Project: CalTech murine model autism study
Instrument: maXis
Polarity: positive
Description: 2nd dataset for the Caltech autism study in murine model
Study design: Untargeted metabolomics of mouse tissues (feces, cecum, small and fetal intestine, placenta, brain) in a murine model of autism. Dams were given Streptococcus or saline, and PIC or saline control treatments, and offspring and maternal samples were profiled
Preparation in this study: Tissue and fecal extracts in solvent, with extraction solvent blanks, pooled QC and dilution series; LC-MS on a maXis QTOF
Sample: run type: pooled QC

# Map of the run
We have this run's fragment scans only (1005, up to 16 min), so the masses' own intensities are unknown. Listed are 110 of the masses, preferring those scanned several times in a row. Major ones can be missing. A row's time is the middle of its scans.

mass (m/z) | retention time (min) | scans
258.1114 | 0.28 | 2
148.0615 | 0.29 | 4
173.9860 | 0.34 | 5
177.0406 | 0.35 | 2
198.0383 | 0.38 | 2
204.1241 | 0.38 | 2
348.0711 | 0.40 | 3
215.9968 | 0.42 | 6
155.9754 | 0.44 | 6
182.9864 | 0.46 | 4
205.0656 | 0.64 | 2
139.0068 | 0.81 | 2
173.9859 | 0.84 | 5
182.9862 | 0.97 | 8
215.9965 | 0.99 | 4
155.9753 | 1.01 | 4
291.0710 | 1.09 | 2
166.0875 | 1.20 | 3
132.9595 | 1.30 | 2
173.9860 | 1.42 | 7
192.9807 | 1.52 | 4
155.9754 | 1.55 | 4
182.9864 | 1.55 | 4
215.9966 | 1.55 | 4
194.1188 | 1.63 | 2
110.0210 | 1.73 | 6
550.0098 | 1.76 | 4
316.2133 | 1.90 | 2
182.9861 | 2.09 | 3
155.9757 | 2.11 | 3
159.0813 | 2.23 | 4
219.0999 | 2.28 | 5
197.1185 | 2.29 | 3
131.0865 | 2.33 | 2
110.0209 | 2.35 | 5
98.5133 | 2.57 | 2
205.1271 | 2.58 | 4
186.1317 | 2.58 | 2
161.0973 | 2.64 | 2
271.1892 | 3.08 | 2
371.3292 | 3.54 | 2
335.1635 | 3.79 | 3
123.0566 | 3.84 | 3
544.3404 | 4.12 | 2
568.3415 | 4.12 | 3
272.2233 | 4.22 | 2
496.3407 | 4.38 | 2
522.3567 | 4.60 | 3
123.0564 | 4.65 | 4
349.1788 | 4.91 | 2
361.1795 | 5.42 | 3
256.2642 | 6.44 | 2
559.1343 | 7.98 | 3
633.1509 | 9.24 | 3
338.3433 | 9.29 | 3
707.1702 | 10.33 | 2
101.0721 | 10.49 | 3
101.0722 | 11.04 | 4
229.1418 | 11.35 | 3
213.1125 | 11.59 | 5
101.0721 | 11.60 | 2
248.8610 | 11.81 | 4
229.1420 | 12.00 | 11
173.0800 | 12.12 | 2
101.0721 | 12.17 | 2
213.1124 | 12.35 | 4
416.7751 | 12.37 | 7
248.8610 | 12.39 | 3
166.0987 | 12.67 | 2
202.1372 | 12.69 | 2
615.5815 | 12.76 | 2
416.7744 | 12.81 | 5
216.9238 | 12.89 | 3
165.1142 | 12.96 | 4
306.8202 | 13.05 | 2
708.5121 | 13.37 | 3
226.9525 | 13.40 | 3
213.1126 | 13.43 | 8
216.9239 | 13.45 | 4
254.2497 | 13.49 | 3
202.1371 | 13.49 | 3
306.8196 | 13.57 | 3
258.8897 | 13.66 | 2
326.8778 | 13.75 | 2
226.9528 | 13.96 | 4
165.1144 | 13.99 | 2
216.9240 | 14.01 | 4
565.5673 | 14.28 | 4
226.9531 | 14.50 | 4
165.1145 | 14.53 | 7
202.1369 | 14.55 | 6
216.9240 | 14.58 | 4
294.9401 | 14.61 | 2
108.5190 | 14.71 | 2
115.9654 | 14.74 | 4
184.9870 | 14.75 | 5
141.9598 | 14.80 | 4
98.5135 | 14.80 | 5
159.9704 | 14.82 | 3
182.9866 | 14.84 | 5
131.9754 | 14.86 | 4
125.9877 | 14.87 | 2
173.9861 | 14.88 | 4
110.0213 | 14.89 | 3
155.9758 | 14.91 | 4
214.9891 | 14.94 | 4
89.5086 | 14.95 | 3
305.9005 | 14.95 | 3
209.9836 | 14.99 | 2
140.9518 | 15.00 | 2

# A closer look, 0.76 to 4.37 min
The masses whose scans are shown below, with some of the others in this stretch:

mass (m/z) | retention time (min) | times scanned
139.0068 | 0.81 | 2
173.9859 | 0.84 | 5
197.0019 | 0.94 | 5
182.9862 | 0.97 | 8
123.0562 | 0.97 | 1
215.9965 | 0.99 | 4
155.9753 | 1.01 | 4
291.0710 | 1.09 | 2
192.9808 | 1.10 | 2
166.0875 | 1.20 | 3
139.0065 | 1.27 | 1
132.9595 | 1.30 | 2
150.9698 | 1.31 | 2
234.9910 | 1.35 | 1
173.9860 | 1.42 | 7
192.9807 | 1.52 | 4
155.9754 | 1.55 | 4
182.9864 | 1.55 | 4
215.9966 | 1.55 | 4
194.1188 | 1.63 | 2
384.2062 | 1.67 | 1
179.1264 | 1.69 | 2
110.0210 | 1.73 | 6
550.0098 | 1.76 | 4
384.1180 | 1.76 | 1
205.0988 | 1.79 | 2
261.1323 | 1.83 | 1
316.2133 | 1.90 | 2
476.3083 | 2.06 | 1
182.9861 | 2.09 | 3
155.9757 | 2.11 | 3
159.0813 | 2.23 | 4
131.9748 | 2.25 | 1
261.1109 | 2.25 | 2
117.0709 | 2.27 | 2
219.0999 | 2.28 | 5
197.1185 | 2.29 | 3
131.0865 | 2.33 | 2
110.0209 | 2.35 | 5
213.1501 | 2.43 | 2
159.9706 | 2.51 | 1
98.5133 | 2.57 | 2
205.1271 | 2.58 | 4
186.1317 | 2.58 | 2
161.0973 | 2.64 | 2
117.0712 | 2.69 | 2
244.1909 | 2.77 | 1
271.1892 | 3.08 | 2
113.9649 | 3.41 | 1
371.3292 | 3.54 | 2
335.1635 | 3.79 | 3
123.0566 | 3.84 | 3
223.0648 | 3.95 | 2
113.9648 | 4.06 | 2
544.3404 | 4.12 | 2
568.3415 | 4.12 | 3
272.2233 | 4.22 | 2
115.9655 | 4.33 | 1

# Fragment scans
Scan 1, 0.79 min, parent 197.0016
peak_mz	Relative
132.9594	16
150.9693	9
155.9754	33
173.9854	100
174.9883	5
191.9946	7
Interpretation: Reads as inorganic or metal-containing ion.

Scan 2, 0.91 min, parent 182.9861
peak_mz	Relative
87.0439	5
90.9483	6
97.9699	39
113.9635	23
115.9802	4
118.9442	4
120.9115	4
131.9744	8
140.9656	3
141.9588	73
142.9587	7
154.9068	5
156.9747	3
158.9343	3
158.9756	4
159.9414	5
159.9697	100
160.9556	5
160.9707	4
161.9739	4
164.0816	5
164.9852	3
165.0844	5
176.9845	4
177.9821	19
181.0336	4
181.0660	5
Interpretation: Reads as inorganic or metal-containing ion.

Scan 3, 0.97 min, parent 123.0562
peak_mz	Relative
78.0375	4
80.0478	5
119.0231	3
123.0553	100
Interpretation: Ion formula probably C6H7N2O+. A better scan would help confirm this.

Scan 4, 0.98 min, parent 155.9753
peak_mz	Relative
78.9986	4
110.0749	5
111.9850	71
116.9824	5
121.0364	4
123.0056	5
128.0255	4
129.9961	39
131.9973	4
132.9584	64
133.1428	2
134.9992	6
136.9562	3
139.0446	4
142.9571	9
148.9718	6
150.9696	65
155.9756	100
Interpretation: Reads as inorganic or metal-containing ion.

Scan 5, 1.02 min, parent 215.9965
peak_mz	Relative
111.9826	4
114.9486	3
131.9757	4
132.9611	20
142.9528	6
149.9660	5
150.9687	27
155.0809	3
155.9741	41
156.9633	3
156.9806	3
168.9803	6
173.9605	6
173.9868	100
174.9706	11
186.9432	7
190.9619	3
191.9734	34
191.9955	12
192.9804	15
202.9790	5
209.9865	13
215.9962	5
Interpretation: Reads as inorganic or metal-containing ion.

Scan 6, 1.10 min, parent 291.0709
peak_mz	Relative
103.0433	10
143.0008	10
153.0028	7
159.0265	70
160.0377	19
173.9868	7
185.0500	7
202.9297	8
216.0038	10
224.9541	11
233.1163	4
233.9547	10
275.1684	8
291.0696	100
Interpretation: Tentatively Inosine, O=c1nc[nH]c2c1ncn2C1OC(CO)C(O)C1O (C10H12N4O5, [M+Na]+). Another ion of the same compound would help confirm this.

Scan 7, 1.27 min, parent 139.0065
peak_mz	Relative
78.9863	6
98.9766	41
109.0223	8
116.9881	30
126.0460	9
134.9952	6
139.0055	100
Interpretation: Ion formula probably C3H7O4S+. A better scan would help confirm this.

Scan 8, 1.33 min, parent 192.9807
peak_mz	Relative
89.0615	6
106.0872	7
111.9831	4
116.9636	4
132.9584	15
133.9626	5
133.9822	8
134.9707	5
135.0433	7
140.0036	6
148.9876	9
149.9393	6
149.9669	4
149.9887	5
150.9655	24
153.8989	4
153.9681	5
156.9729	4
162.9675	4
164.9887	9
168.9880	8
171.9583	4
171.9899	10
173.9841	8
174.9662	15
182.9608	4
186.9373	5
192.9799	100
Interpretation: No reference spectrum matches. No confident formula. Losses from the precursor: C2H4O2 to 132.9584.

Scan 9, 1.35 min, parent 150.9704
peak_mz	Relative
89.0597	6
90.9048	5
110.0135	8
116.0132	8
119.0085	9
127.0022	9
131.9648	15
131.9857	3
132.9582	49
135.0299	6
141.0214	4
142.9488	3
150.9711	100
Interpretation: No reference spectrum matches. No confident formula.

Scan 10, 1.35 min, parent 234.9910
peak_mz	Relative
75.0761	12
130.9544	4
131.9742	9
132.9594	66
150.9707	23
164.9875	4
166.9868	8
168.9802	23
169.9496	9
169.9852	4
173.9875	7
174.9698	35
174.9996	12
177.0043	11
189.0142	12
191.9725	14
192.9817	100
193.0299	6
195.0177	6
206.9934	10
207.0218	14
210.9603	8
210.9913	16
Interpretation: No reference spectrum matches. Candidate ion formulas, none certain: C7H9O5P2+, score 0.09. Losses from the precursor: C2H4O2 to 174.9698.

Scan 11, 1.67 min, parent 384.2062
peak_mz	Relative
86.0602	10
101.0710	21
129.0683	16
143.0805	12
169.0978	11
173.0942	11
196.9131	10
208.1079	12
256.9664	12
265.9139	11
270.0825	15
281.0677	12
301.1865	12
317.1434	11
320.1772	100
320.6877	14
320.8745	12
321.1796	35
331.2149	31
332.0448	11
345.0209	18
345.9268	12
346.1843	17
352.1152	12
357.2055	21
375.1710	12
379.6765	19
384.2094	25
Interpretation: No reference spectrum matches. No confident formula.

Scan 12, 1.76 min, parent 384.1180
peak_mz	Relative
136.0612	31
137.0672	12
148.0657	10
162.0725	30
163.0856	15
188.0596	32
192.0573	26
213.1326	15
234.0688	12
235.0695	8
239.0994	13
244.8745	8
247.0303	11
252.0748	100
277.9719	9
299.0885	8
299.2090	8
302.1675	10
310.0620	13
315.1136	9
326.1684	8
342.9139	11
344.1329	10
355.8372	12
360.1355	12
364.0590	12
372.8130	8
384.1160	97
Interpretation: Composition C14H18N5O8+; not identified further. A better scan would help confirm this.

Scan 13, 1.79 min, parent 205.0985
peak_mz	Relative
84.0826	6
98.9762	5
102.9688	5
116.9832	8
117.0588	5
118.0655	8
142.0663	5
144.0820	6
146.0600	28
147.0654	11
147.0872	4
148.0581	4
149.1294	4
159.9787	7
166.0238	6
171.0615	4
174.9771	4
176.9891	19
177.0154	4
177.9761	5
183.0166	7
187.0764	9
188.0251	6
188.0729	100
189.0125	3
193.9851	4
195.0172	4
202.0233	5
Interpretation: Likely formula C11H12N2O2 ([M+H]+, ion C11H13N2O2+).

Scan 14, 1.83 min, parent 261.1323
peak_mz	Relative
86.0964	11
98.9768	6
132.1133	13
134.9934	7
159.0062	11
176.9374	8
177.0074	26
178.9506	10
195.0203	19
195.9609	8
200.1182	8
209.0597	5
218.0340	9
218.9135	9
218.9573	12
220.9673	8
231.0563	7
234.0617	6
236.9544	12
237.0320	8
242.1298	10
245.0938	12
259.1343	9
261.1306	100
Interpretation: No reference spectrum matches. No confident formula.

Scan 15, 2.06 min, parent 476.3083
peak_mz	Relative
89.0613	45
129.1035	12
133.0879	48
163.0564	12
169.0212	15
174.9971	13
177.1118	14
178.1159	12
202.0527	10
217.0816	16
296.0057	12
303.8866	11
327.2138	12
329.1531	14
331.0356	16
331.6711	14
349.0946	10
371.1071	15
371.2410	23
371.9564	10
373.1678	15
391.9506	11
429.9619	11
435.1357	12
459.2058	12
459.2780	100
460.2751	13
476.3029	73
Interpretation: Ion formula probably C20H46NO11+.

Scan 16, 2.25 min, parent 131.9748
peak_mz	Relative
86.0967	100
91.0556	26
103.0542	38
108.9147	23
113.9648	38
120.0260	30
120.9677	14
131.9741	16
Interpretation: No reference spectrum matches. No confident formula. Losses from the precursor: H2O to 113.9648.

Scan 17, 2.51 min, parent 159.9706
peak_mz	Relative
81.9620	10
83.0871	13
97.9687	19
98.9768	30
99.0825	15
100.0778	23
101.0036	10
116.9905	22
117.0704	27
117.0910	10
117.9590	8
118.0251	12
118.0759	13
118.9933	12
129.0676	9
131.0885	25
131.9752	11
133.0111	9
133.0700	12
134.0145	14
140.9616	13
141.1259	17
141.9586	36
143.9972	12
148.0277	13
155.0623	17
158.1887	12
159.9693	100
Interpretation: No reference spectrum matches. No confident formula. Losses from the precursor: CO to 131.9752, C2H2O to 117.9590.

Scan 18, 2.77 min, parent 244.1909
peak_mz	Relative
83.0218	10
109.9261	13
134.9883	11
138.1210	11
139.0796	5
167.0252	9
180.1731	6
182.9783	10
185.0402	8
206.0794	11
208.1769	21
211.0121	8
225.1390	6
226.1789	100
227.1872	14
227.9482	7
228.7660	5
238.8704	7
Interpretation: Likely formula C13H25NO3 ([M+H]+, ion C13H26NO3+).
Assigned peaks: 180.1731 = C12H22N+ (CH2O2 + H2O lost); 226.1789 = C13H24NO2+ (H2O lost)

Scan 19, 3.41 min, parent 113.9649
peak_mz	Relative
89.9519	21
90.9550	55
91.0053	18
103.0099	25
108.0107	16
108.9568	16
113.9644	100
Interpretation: Reads as inorganic or metal-containing ion. A better scan would help confirm this.

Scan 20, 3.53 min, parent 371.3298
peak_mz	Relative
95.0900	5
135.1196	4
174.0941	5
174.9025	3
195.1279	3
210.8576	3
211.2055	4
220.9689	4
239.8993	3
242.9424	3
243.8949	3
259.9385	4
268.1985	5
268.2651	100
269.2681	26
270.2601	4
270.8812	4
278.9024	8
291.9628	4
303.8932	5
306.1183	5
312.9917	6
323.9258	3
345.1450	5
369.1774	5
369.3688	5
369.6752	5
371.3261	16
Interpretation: Ion formula probably C21H43N2O3+. A better scan would help confirm this.
Assigned peaks: 211.2055 = C14H27O+; 268.2651 = C17H34NO+; 371.3261 = precursor

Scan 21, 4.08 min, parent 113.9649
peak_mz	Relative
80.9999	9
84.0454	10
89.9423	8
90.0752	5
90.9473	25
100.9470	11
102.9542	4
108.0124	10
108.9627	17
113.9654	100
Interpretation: Reads as inorganic or metal-containing ion.

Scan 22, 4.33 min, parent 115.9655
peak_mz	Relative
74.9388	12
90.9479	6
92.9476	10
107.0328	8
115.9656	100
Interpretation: Reads as inorganic or metal-containing ion.

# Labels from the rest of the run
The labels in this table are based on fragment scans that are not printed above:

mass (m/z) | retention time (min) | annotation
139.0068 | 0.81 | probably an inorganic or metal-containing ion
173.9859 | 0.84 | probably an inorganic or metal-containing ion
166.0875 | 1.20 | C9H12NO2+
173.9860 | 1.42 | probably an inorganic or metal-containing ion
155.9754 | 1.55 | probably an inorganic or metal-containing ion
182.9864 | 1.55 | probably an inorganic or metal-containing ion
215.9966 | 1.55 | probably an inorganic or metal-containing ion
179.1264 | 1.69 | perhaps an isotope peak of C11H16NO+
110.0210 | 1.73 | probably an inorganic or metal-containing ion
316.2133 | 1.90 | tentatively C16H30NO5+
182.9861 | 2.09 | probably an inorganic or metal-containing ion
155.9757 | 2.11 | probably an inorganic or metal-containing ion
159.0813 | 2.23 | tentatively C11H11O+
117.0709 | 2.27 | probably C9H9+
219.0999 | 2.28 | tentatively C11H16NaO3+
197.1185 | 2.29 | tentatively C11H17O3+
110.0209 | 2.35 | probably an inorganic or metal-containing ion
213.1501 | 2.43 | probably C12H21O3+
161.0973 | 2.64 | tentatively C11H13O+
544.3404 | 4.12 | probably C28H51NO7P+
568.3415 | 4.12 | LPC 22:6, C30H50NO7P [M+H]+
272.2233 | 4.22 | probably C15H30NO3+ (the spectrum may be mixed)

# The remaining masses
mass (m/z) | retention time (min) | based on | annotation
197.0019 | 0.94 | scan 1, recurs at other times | probably an inorganic or metal-containing ion (perhaps background, or a peak's tail)
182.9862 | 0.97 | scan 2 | probably an inorganic or metal-containing ion
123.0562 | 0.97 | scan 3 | tentatively C6H7N2O+
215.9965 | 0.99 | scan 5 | probably an inorganic or metal-containing ion
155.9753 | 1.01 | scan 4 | probably an inorganic or metal-containing ion
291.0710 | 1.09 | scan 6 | tentatively Inosine, C10H12N4O5 [M+Na]+
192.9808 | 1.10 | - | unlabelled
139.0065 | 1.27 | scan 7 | tentatively C3H7O4S+
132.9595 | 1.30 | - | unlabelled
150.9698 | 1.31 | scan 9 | unlabelled
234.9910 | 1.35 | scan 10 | unlabelled
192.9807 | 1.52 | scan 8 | unlabelled
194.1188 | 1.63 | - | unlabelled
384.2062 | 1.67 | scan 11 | unlabelled
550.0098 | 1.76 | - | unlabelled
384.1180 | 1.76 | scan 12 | probably C14H18N5O8+
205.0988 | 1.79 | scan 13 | probably C11H12N2O2 [M+H]+
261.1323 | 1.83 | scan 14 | unlabelled
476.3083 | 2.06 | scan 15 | tentatively C20H46NO11+
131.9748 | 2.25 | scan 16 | unlabelled
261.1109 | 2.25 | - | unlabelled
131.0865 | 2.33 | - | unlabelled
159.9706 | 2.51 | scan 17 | unlabelled
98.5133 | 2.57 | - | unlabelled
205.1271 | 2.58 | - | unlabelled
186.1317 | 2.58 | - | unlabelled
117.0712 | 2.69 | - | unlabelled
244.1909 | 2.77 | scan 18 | probably C13H25NO3 [M+H]+
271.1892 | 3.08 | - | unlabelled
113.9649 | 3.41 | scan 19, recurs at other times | probably an inorganic or metal-containing ion (perhaps background, or a peak's tail)
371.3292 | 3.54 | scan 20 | tentatively C21H43N2O3+
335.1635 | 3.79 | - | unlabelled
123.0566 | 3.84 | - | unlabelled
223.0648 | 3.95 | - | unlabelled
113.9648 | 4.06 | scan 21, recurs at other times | probably an inorganic or metal-containing ion (perhaps background, or a peak's tail)
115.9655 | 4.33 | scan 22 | probably an inorganic or metal-containing ion